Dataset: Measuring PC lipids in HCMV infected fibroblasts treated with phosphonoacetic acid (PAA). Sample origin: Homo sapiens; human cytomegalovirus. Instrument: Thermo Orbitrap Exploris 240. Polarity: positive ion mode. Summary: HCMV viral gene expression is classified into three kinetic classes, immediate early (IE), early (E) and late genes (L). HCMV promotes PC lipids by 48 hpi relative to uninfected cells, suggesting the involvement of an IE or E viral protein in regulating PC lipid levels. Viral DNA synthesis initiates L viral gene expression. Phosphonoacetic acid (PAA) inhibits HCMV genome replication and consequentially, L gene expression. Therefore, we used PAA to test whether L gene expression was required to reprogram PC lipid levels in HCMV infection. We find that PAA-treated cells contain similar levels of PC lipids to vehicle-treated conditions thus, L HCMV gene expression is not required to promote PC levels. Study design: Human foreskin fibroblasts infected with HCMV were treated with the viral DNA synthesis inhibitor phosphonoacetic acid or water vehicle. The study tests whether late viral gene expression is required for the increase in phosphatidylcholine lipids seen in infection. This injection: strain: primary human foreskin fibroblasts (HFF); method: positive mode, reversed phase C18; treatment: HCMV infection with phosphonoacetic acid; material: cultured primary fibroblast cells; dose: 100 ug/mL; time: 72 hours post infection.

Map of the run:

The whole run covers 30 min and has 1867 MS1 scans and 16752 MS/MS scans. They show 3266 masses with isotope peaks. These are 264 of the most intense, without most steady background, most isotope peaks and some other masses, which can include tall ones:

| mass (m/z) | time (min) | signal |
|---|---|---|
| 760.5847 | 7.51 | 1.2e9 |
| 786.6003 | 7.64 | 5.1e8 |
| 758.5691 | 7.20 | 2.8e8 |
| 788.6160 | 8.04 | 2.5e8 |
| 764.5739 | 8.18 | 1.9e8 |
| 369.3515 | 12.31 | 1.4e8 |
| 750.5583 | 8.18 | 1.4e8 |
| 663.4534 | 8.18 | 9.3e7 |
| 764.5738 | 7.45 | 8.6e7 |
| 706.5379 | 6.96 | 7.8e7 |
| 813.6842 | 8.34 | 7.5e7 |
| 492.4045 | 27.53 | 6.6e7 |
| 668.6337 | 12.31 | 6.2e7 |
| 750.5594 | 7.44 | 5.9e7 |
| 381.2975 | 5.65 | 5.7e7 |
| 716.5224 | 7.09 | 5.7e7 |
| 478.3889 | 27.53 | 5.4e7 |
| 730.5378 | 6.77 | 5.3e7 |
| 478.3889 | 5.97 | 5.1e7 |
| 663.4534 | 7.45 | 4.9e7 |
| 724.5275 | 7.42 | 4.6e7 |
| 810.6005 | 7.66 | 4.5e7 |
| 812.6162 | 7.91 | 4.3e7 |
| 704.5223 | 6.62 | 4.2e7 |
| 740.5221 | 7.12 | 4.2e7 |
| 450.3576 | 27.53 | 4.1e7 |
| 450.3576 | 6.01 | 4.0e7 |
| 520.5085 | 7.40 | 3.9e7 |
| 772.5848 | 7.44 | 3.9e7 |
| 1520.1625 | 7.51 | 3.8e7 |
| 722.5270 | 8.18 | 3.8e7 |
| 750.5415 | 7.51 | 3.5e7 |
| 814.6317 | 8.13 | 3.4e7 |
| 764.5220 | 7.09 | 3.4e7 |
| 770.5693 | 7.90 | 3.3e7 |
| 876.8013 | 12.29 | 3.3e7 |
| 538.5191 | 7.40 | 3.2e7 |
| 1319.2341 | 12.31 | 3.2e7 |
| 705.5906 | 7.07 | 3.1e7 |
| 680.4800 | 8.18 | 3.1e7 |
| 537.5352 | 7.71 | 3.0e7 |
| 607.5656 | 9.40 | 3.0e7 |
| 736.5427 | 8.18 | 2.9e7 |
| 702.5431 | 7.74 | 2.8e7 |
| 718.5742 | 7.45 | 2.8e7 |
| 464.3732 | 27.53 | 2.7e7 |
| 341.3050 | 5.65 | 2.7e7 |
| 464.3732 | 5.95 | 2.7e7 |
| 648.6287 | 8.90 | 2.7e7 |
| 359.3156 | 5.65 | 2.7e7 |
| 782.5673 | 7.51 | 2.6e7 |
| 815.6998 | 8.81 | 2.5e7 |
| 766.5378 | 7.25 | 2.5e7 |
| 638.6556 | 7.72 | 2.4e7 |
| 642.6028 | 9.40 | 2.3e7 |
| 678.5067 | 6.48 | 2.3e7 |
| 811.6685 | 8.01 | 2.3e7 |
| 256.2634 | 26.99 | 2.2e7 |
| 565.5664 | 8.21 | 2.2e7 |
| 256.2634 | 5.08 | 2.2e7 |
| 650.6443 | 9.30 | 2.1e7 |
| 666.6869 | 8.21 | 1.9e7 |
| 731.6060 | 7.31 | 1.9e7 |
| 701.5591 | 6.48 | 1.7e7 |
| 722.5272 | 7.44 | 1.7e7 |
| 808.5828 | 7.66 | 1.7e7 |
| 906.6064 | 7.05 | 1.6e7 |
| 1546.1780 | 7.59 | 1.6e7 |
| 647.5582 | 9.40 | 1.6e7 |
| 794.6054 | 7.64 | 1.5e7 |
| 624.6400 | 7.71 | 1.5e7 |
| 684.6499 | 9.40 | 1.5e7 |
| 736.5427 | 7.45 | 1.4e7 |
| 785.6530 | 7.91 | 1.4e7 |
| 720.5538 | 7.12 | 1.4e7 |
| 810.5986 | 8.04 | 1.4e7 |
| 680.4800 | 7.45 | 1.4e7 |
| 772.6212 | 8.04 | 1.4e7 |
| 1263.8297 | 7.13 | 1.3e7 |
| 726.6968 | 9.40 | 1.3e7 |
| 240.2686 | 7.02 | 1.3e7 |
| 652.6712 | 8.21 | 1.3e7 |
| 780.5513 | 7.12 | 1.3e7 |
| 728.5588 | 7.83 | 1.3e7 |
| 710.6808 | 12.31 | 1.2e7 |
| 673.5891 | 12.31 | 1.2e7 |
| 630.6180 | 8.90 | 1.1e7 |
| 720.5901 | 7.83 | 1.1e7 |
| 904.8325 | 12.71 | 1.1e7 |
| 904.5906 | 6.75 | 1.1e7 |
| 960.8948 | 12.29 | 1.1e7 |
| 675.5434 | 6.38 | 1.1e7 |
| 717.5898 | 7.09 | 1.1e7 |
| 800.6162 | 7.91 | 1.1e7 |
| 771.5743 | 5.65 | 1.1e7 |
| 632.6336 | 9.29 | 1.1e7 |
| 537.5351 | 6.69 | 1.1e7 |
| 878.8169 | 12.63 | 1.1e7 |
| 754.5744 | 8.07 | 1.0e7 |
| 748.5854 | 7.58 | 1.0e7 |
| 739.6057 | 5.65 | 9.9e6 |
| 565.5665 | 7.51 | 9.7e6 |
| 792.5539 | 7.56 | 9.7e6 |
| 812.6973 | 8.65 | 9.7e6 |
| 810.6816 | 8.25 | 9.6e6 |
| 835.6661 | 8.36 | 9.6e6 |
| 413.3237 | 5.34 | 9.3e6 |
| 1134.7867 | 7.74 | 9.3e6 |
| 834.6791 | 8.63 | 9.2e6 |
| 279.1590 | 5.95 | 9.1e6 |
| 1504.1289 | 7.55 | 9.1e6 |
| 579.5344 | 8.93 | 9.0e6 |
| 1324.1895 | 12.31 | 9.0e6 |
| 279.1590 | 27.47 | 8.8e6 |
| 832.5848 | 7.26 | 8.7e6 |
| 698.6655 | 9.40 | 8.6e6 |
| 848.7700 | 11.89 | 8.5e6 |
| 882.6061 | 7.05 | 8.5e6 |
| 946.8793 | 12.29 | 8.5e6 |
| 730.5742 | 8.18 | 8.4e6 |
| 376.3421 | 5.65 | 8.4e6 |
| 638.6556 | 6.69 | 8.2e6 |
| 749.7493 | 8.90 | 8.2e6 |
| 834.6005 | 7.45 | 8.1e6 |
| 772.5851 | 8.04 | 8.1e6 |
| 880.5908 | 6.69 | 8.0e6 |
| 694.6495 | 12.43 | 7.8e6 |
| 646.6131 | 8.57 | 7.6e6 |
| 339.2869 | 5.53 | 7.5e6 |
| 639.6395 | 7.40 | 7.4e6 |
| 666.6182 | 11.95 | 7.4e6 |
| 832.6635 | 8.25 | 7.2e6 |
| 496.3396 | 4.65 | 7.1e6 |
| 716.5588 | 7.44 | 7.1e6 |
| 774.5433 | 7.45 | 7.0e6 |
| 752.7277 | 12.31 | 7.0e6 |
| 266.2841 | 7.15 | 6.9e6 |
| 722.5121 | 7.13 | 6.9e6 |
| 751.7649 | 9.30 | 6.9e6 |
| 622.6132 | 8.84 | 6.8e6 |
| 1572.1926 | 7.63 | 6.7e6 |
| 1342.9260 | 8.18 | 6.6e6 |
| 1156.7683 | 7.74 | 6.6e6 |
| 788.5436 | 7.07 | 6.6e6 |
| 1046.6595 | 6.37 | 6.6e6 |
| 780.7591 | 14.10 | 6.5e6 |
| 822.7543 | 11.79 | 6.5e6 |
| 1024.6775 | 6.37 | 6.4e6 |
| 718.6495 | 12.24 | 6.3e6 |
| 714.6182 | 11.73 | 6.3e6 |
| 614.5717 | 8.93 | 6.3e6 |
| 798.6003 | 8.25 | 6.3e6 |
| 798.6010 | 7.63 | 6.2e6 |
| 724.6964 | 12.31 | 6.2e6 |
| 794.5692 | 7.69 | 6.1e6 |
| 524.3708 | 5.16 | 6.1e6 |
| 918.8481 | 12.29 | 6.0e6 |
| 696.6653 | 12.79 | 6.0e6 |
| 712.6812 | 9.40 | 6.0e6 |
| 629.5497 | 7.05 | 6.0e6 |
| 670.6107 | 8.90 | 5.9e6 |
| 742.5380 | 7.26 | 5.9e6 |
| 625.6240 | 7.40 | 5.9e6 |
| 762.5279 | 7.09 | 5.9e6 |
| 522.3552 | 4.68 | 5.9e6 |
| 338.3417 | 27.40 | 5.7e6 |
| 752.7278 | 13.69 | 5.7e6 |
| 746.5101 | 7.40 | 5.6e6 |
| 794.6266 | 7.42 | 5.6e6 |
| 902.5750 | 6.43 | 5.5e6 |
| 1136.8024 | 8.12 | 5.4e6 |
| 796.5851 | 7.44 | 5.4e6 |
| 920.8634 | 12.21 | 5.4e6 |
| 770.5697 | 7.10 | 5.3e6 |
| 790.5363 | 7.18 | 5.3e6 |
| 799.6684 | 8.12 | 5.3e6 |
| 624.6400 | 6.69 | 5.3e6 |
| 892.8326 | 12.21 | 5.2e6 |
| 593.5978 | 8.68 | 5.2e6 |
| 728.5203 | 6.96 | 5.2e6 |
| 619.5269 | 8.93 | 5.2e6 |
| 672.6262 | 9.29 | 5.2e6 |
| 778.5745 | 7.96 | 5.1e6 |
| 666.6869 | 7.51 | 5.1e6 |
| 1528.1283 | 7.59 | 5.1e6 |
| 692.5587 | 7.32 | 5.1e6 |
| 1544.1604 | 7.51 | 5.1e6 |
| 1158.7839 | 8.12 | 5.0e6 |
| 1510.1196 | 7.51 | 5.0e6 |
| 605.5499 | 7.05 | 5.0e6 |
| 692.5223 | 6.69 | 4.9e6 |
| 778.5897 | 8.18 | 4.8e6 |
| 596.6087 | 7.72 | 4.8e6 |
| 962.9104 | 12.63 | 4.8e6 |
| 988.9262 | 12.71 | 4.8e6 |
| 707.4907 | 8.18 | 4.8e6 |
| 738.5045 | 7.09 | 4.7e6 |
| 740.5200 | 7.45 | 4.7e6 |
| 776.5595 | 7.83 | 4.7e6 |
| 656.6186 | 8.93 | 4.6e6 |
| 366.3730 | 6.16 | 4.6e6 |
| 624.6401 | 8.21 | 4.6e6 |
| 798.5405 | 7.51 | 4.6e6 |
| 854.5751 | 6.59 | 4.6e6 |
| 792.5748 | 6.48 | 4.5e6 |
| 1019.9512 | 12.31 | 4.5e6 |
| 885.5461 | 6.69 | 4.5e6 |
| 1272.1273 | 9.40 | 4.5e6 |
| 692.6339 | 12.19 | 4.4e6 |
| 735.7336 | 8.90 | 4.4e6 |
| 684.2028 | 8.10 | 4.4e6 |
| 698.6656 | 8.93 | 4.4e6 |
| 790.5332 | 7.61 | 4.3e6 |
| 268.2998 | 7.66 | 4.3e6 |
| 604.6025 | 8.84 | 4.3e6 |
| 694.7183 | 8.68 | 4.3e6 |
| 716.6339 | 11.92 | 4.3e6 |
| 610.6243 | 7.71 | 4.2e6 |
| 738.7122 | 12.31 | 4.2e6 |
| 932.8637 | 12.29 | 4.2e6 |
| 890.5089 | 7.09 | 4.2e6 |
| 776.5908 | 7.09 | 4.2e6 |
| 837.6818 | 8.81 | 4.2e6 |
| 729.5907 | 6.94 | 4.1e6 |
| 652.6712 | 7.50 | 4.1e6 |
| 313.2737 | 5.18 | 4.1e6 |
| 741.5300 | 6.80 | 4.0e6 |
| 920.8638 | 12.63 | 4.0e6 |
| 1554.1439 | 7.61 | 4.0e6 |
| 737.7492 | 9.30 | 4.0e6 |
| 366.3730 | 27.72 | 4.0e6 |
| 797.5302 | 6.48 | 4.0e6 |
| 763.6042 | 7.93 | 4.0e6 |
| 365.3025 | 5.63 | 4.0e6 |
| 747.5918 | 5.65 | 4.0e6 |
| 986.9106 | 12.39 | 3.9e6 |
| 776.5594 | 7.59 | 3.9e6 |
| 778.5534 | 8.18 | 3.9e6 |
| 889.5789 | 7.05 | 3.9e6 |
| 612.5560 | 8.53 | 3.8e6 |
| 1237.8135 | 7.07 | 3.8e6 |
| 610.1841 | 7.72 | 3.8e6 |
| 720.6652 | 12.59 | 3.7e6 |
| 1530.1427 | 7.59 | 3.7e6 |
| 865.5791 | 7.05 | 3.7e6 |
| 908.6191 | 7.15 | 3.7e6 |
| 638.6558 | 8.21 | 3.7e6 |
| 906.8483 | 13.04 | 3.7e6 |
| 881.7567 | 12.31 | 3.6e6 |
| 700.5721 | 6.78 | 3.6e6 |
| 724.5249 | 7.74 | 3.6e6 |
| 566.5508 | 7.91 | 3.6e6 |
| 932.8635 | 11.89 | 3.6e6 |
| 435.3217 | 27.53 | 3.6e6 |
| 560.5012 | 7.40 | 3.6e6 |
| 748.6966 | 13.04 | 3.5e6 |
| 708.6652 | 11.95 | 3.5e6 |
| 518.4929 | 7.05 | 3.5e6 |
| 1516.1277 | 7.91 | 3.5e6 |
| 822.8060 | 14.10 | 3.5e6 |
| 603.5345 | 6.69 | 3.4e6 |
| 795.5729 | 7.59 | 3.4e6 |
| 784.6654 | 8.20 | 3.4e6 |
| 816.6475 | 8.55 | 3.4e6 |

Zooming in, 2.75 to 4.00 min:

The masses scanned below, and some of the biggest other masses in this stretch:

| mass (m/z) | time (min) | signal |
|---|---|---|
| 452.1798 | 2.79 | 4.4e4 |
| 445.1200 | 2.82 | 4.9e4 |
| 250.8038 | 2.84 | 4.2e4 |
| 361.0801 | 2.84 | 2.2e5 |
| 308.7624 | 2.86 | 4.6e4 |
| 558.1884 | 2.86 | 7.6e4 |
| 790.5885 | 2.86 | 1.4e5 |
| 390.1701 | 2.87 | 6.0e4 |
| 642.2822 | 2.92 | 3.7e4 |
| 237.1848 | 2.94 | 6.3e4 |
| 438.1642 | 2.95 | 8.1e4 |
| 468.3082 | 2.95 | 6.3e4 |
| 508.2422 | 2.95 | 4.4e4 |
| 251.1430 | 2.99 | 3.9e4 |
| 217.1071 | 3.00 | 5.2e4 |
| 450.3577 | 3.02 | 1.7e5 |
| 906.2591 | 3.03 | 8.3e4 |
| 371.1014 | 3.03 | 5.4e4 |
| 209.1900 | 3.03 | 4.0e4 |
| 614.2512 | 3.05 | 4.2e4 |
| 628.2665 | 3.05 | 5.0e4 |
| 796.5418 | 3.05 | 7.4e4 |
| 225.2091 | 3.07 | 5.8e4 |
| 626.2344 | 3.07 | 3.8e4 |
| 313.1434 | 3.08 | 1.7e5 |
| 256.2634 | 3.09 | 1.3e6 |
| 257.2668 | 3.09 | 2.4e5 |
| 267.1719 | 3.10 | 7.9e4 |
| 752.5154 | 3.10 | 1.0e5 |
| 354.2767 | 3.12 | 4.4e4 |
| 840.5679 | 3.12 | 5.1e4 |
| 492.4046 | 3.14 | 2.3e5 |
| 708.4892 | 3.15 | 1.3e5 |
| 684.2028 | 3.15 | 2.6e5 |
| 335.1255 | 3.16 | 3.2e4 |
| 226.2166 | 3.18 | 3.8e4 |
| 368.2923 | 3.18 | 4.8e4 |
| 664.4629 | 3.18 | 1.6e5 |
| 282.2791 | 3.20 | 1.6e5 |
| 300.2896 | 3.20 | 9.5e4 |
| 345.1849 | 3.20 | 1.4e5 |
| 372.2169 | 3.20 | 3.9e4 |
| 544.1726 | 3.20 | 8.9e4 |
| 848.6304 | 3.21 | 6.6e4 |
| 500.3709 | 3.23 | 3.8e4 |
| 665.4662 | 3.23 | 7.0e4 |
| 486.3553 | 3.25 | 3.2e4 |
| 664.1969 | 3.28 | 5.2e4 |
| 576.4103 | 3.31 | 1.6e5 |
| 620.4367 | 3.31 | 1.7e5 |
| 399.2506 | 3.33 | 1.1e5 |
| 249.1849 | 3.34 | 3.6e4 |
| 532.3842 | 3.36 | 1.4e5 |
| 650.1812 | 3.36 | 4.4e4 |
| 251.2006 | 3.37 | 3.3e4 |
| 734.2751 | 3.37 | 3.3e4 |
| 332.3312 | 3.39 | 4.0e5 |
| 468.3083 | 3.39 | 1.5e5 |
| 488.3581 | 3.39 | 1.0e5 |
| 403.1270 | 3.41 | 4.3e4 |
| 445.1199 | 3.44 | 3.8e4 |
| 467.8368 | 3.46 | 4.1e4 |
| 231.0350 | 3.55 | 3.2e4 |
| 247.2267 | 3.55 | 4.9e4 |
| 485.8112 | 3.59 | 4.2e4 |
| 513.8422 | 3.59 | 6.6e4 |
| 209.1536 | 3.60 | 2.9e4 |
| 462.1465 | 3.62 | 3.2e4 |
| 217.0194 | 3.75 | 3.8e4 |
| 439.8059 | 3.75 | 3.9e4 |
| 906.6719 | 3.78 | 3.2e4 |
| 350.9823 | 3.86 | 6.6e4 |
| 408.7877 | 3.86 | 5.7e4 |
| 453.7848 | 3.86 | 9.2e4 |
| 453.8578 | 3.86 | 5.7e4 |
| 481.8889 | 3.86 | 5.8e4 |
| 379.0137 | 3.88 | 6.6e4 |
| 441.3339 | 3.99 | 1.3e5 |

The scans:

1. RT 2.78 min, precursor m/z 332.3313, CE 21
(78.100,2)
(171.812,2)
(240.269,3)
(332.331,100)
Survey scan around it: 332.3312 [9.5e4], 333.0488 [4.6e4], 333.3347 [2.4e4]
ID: Tentatively Benzyl-dimethyl-tetradecylammonium, CCCCCCCCCCCCCC[N+](C)(C)Cc1ccccc1 or a related isomer (C23H42N, [M]+).

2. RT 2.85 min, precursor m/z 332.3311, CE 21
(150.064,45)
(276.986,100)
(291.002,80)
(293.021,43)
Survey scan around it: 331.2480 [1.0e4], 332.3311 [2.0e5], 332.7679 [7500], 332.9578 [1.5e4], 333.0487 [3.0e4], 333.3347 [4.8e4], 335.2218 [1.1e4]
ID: Tentative composition C23H42N+. Much of the strong signal is not assigned to this ion.

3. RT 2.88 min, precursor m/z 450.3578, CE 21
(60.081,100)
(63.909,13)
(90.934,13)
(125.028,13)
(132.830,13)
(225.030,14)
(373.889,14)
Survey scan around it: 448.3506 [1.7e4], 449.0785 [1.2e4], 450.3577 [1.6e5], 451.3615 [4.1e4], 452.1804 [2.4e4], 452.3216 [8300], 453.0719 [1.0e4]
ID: Tentative composition C27H48NO4+. Confidence 0.68.
Peak assignments: 60.081 C3H10N+

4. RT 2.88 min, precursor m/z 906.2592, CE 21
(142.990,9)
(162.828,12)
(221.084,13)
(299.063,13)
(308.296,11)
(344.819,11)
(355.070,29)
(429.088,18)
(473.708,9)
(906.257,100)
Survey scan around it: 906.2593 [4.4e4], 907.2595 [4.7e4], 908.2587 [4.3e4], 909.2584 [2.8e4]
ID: Reads as siloxane background ion. This scan alone may not settle the call. Confidence 0.93.

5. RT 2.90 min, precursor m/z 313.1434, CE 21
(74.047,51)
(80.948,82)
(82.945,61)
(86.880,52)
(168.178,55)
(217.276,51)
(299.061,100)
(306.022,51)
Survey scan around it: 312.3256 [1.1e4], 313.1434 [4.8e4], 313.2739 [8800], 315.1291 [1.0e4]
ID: Tentative composition C19H21O4+. This scan alone may not settle the call. Much of the strong signal is not assigned to this ion.

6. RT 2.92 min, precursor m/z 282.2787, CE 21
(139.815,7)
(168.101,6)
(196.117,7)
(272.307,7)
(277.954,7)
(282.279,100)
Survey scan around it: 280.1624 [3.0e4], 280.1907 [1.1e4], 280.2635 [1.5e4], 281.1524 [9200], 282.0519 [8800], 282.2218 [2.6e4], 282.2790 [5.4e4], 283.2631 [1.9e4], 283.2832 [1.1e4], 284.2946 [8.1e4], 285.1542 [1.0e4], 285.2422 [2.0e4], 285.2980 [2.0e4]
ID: Ion formula C18H36NO+; adduct and structure open. This scan alone may not settle the call.

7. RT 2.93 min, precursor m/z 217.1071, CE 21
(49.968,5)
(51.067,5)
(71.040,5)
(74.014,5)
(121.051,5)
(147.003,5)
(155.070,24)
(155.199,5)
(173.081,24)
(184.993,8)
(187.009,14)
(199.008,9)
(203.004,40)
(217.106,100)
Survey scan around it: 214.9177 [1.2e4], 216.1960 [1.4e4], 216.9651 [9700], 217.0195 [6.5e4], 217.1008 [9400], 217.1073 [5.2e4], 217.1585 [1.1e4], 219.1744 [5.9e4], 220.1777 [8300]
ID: Unknown. The spectrum may be mixed.

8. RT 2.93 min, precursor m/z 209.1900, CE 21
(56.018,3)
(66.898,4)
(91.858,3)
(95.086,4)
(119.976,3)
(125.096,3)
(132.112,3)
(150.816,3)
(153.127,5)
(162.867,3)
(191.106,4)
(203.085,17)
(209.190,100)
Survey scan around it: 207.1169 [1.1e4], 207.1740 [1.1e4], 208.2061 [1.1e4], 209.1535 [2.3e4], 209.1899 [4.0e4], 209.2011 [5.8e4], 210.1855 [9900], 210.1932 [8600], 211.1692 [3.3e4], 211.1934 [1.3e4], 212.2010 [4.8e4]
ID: Ion formula C14H25O+; adduct and structure open. This scan alone may not settle the call. The spectrum may be mixed.

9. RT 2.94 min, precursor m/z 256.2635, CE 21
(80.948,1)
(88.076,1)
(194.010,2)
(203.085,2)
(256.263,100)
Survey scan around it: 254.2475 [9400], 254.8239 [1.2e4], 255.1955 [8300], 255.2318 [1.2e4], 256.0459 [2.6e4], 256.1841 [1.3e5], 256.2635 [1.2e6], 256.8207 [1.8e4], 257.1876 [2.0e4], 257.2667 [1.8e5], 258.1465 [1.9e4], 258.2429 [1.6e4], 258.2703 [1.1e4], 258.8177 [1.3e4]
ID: Ion formula C16H34NO+; adduct and structure open. This scan alone may not settle the call.

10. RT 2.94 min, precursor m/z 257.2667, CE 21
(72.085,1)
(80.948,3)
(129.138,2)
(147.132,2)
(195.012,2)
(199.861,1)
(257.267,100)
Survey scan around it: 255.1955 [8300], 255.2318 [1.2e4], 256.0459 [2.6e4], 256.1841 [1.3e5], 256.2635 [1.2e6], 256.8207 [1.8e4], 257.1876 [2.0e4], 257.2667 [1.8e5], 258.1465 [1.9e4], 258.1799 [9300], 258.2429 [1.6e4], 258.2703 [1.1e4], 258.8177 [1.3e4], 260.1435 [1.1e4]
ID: Tentative composition C16H34NO+. What was isolated is the M+1 isotope of that ion.

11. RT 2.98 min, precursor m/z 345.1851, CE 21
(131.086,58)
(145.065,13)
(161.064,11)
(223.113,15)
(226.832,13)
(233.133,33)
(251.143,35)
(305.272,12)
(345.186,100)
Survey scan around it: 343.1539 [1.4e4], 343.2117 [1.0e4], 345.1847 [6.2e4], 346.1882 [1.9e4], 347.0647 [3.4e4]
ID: Tentative composition C24H25O2+. Confidence 0.76.
Peak assignments: 345.186 C24H25O2+ precursor; 251.143 C18H19O+; 233.133 C18H17+; 223.113 C16H15O+; 145.065 C10H9O+; 131.086 C10H11+

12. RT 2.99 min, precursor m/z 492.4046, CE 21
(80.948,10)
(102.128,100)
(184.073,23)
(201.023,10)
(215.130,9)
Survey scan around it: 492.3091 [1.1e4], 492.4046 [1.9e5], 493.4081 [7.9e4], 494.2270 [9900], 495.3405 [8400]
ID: Tentative composition C30H54NO4+. This scan alone may not settle the call. Confidence 0.70.
Peak assignments: 102.128 C6H16N+

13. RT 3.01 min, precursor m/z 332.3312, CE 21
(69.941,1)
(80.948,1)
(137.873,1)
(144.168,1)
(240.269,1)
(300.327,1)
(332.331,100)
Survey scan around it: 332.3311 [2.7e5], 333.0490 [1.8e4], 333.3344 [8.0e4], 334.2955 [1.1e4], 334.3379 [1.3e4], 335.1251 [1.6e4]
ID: Tentative composition C23H42N+.

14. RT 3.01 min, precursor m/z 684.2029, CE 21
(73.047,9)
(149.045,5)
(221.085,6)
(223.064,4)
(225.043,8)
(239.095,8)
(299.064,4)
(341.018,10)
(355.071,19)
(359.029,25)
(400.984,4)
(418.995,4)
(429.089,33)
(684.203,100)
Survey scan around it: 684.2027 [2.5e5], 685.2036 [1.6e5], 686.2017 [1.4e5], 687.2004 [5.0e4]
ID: Reads as siloxane background ion. Confidence 0.95.

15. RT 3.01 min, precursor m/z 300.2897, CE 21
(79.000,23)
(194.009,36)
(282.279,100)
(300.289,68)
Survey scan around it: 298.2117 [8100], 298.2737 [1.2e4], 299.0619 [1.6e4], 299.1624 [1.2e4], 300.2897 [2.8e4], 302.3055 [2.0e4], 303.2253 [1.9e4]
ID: Likely formula C18H37NO2 ([M+H]+, ion C18H38NO2+). Confidence 0.78.
Peak assignments: 300.289 C18H38NO2+ precursor; 282.279 C18H36NO+

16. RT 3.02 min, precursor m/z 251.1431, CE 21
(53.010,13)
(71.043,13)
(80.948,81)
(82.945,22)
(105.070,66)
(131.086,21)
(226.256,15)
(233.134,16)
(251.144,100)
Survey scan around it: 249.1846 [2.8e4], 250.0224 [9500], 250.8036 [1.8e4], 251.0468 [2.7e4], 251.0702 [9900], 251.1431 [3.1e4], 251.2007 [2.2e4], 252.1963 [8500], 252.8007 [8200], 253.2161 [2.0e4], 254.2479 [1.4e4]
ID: Tentative composition C18H19O+. Possibly formed in the source. The spectrum may be mixed.

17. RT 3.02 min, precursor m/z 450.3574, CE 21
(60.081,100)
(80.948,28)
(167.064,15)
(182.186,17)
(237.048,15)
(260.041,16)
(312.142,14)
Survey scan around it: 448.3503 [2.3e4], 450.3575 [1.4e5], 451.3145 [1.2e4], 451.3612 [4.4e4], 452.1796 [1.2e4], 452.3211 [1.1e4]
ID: Tentative composition C27H48NO4+. This scan alone may not settle the call. Much of the strong signal is not assigned to this ion.

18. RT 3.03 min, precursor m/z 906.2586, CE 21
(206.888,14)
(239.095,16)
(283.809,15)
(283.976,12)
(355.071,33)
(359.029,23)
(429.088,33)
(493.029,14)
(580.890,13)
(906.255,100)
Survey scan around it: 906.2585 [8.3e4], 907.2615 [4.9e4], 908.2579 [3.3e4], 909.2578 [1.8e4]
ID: Reads as siloxane background ion. This scan alone may not settle the call. Confidence 0.93.

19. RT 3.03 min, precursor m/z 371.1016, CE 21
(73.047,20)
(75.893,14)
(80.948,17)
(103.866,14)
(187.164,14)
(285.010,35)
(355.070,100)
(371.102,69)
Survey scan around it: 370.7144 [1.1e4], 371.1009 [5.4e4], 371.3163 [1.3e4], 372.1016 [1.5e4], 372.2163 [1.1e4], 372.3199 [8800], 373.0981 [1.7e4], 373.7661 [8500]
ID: Reads as siloxane background ion. Confidence 0.95.

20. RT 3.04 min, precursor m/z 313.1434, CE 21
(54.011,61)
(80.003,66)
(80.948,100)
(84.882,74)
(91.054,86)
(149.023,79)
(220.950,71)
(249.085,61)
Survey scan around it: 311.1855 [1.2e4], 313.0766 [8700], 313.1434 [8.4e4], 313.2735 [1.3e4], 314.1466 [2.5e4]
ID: Tentative composition C19H21O4+. Much of the strong signal is not assigned to this ion.

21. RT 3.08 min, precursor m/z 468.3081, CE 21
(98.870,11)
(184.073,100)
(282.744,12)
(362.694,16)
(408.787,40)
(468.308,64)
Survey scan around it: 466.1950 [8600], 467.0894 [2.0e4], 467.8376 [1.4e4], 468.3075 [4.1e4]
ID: Ion formula C22H47NO7P+; adduct and structure open. Confidence 0.92. Likely class: Glycerophospholipids.
Peak assignments: 468.308 C22H47NO7P+ precursor; 184.073 C5H15NO4P+

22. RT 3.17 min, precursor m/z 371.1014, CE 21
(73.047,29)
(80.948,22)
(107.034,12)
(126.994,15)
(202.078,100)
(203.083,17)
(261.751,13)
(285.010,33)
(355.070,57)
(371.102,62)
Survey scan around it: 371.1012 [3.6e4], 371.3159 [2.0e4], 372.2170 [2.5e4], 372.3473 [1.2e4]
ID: Reads as siloxane background ion. Confidence 0.95.

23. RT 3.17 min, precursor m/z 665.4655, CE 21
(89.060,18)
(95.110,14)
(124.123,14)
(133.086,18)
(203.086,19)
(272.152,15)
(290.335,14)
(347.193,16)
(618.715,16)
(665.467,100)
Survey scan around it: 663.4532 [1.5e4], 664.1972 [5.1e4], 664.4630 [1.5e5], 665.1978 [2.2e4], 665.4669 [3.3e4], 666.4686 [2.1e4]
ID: Ion formula C34H66NO11+; adduct and structure open. What was isolated is the M+1 isotope of that ion.

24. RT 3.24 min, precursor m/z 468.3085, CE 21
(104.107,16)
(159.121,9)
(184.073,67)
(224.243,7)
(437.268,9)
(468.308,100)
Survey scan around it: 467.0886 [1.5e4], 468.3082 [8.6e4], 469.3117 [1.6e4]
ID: Fragments are those of a lysophosphatidylcholine. Mass fits LPC 14:0, C22H46NO7P, as [M+H]+.
Peak assignments: 468.308 C22H47NO7P+ precursor; 184.073 C5H15NO4P+; 104.107 C5H14NO+

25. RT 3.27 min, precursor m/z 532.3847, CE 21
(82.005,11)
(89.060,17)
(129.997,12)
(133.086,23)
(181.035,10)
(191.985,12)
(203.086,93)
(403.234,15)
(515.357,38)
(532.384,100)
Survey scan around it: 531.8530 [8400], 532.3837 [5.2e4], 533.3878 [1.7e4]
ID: Likely formula C28H50O8 ([M+NH4]+, ion C28H54NO8+). Confidence 0.72.
Ranked candidates for C28H50O8 [M+NH4]+: CC(C)(C)CC(C)(C)c1ccc(OCCOCCOCCOCCOCCOCCOCCO)cc1 (48%); something else (52%)
Peak assignments: 532.384 C28H54NO8+ precursor; 515.357 C28H51O8+; 403.234 C20H35O8+; 203.086 C16H11+; 181.035 C5H9O7+; 82.005 C4H2O2+•

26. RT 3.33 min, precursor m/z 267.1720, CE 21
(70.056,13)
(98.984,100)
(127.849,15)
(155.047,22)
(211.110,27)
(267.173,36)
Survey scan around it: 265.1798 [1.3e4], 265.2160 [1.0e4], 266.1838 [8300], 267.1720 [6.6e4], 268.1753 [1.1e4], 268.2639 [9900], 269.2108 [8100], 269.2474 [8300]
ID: C12H27O4P, seen as [M+H]+; assigned to Tributyl phosphate, CCCCOP(=O)(OCCCC)OCCCC. Confidence 0.90. Likely class: Organic phosphoric acids and derivatives.
Ranked candidates for C12H27O4P [M+H]+: Tributyl phosphate, CCCCOP(=O)(OCCCC)OCCCC (90%); something else (10%)
Peak assignments: 267.173 C12H28O4P+ precursor; 211.110 C8H20O4P+ (piece *OP(=O)(OCCCC)OCCCC); 155.047 C4H12O4P+; 98.984 H4O4P+

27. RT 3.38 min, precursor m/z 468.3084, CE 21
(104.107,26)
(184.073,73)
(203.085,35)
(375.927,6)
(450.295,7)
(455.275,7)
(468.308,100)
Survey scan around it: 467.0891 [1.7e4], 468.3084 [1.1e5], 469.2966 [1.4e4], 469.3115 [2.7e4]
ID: Fragments are those of a lysophosphatidylcholine. Mass fits LPC 14:0, C22H46NO7P, as [M+H]+.
Peak assignments: 468.308 C22H47NO7P+ precursor; 184.073 C5H15NO4P+; 104.107 C5H14NO+

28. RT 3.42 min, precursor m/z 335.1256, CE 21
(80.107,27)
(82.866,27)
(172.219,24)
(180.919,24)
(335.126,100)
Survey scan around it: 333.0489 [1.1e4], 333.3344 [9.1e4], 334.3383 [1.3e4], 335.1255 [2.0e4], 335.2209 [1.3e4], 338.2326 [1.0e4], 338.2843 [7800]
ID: Ion formula C19H20NaO4+; adduct and structure open. Another ion of the same compound would help confirm this.

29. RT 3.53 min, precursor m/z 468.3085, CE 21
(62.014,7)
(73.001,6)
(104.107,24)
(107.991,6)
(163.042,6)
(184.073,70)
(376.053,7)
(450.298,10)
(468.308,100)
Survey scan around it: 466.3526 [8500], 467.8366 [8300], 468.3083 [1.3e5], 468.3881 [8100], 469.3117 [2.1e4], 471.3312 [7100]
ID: LPC 14:0, C22H46NO7P, [M+H]+; lysophosphatidylcholine by its class-specific fragments. Branching and the place of the chain on the backbone are not determined.
Peak assignments: 468.308 C22H47NO7P+ precursor; 450.298 C22H45NO6P+; 184.073 C5H15NO4P+; 104.107 C5H14NO+

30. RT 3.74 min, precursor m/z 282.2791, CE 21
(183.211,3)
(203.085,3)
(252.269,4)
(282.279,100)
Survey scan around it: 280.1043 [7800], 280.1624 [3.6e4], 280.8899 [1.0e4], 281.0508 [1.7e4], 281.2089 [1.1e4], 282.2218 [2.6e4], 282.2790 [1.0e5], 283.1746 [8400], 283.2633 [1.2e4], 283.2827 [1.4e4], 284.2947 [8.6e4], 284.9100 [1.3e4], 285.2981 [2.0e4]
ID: Ion formula C18H36NO+; adduct and structure open. Confidence 0.96.
Peak assignments: 282.279 C18H36NO+ precursor; 252.269 C17H34N+; 183.211 C13H27+

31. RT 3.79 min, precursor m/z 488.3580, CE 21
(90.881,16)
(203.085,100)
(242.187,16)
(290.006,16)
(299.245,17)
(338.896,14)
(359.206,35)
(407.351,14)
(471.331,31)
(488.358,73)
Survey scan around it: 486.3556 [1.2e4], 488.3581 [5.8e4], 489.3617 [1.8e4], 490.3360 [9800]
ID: Ion C26H50NO7+; neutral C26H46O7, RDBE 4; structure open.
Peak assignments: 488.358 C26H50NO7+ precursor; 471.331 C26H47O7+; 359.206 C18H31O7+; 203.085 C16H11+

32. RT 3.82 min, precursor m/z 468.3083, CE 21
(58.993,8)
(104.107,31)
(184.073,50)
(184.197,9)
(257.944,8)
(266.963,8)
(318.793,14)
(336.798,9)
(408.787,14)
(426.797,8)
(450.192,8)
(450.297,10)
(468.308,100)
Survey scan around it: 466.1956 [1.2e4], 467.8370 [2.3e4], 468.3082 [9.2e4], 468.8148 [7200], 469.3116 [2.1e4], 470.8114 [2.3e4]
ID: [M+H]+ of LPC 14:0, C22H46NO7P (rule-based lipid annotation).
Peak assignments: 468.308 C22H47NO7P+ precursor; 450.297 C22H45NO6P+; 184.073 C5H15NO4P+; 104.107 C5H14NO+

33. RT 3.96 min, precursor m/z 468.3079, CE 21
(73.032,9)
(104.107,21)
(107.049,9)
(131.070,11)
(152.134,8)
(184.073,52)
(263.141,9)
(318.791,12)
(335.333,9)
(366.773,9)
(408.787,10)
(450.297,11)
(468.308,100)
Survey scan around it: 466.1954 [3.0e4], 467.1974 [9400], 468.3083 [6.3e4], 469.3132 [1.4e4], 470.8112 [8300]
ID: LPC 14:0, C22H46NO7P, [M+H]+; lysophosphatidylcholine by its class-specific fragments.
Peak assignments: 468.308 C22H47NO7P+ precursor; 450.297 C22H45NO6P+; 263.141 C12H24O4P+; 184.073 C5H15NO4P+; 131.070 C6H11O3+; 107.049 C7H7O+; 104.107 C5H14NO+

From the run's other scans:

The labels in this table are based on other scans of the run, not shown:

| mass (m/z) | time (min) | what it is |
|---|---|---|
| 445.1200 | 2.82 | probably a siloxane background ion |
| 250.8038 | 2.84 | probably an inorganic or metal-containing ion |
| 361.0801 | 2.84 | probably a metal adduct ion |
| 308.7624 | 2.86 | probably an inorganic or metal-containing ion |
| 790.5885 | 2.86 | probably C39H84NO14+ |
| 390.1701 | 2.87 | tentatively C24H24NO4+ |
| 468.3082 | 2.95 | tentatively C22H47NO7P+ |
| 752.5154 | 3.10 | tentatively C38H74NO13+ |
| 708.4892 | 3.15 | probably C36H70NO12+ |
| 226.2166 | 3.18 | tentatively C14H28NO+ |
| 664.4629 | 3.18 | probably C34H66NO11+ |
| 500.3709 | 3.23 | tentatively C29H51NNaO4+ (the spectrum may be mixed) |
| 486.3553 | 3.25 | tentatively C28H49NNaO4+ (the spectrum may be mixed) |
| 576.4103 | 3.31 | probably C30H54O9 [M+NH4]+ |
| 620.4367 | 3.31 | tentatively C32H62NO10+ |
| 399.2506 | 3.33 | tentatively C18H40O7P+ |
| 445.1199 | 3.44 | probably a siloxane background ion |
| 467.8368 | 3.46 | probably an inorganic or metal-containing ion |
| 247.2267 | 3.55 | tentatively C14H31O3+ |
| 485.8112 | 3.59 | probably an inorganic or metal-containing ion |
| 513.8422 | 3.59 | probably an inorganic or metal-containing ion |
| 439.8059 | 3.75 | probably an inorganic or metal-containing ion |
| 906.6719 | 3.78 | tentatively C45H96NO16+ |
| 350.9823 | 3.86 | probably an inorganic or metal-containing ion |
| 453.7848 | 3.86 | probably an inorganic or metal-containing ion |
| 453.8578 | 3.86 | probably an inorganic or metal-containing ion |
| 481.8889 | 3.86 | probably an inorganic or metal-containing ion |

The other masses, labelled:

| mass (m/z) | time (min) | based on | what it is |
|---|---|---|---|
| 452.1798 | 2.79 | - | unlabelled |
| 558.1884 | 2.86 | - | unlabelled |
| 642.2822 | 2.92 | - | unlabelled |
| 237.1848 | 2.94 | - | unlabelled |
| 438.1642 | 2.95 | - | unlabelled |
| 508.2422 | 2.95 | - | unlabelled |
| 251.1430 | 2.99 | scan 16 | tentatively C18H19O+ (the spectrum may be mixed) |
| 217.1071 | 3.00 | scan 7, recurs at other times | unlabelled (perhaps background, or a peak's tail) |
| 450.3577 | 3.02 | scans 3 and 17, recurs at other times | tentatively C27H48NO4+ (perhaps background, or a peak's tail) |
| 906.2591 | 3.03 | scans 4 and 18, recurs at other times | probably a siloxane background ion (perhaps background, or a peak's tail) |
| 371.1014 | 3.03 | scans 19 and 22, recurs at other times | probably a siloxane background ion (perhaps background, or a peak's tail) |
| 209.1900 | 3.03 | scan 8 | probably C14H25O+ (the spectrum may be mixed) |
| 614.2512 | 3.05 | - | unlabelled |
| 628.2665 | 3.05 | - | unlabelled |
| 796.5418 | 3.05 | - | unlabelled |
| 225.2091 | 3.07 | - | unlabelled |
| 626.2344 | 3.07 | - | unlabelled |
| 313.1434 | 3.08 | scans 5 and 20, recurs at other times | tentatively C19H21O4+ (the spectrum may be mixed) (perhaps background, or a peak's tail) |
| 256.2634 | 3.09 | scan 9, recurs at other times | probably C16H34NO+ (perhaps background, or a peak's tail) |
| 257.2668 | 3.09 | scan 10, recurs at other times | perhaps an isotope peak of C16H34NO+ (perhaps background, or a peak's tail) |
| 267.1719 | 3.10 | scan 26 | Tributyl phosphate, C12H27O4P [M+H]+, usually a lab contaminant |
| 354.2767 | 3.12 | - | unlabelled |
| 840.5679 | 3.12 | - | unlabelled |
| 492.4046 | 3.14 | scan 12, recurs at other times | tentatively C30H54NO4+ (perhaps background, or a peak's tail) |
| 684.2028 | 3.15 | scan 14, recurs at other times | probably a siloxane background ion (perhaps background, or a peak's tail) |
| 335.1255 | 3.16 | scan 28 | probably C19H20NaO4+ |
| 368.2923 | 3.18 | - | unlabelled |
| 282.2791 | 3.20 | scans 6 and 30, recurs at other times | probably C18H36NO+ (perhaps background, or a peak's tail) |
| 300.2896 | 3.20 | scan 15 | probably C18H37NO2 [M+H]+ |
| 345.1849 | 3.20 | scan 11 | tentatively C24H25O2+ |
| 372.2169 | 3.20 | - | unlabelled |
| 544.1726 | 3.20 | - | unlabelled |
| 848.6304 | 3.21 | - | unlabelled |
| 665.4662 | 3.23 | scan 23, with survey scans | probably an isotope peak of 664.4629 |
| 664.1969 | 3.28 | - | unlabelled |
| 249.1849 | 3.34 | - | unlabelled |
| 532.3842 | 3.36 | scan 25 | probably C28H50O8 [M+NH4]+ |
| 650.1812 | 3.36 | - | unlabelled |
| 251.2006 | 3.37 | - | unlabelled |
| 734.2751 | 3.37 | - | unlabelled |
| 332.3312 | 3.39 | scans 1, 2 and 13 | tentatively Benzyl-dimethyl-tetradecylammonium or an isomer, C23H42N [M]+, usually a lab contaminant |
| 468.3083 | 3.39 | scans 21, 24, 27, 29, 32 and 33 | LPC 14:0, C22H46NO7P [M+H]+ |
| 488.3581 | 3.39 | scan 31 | C26H50NO7+ |
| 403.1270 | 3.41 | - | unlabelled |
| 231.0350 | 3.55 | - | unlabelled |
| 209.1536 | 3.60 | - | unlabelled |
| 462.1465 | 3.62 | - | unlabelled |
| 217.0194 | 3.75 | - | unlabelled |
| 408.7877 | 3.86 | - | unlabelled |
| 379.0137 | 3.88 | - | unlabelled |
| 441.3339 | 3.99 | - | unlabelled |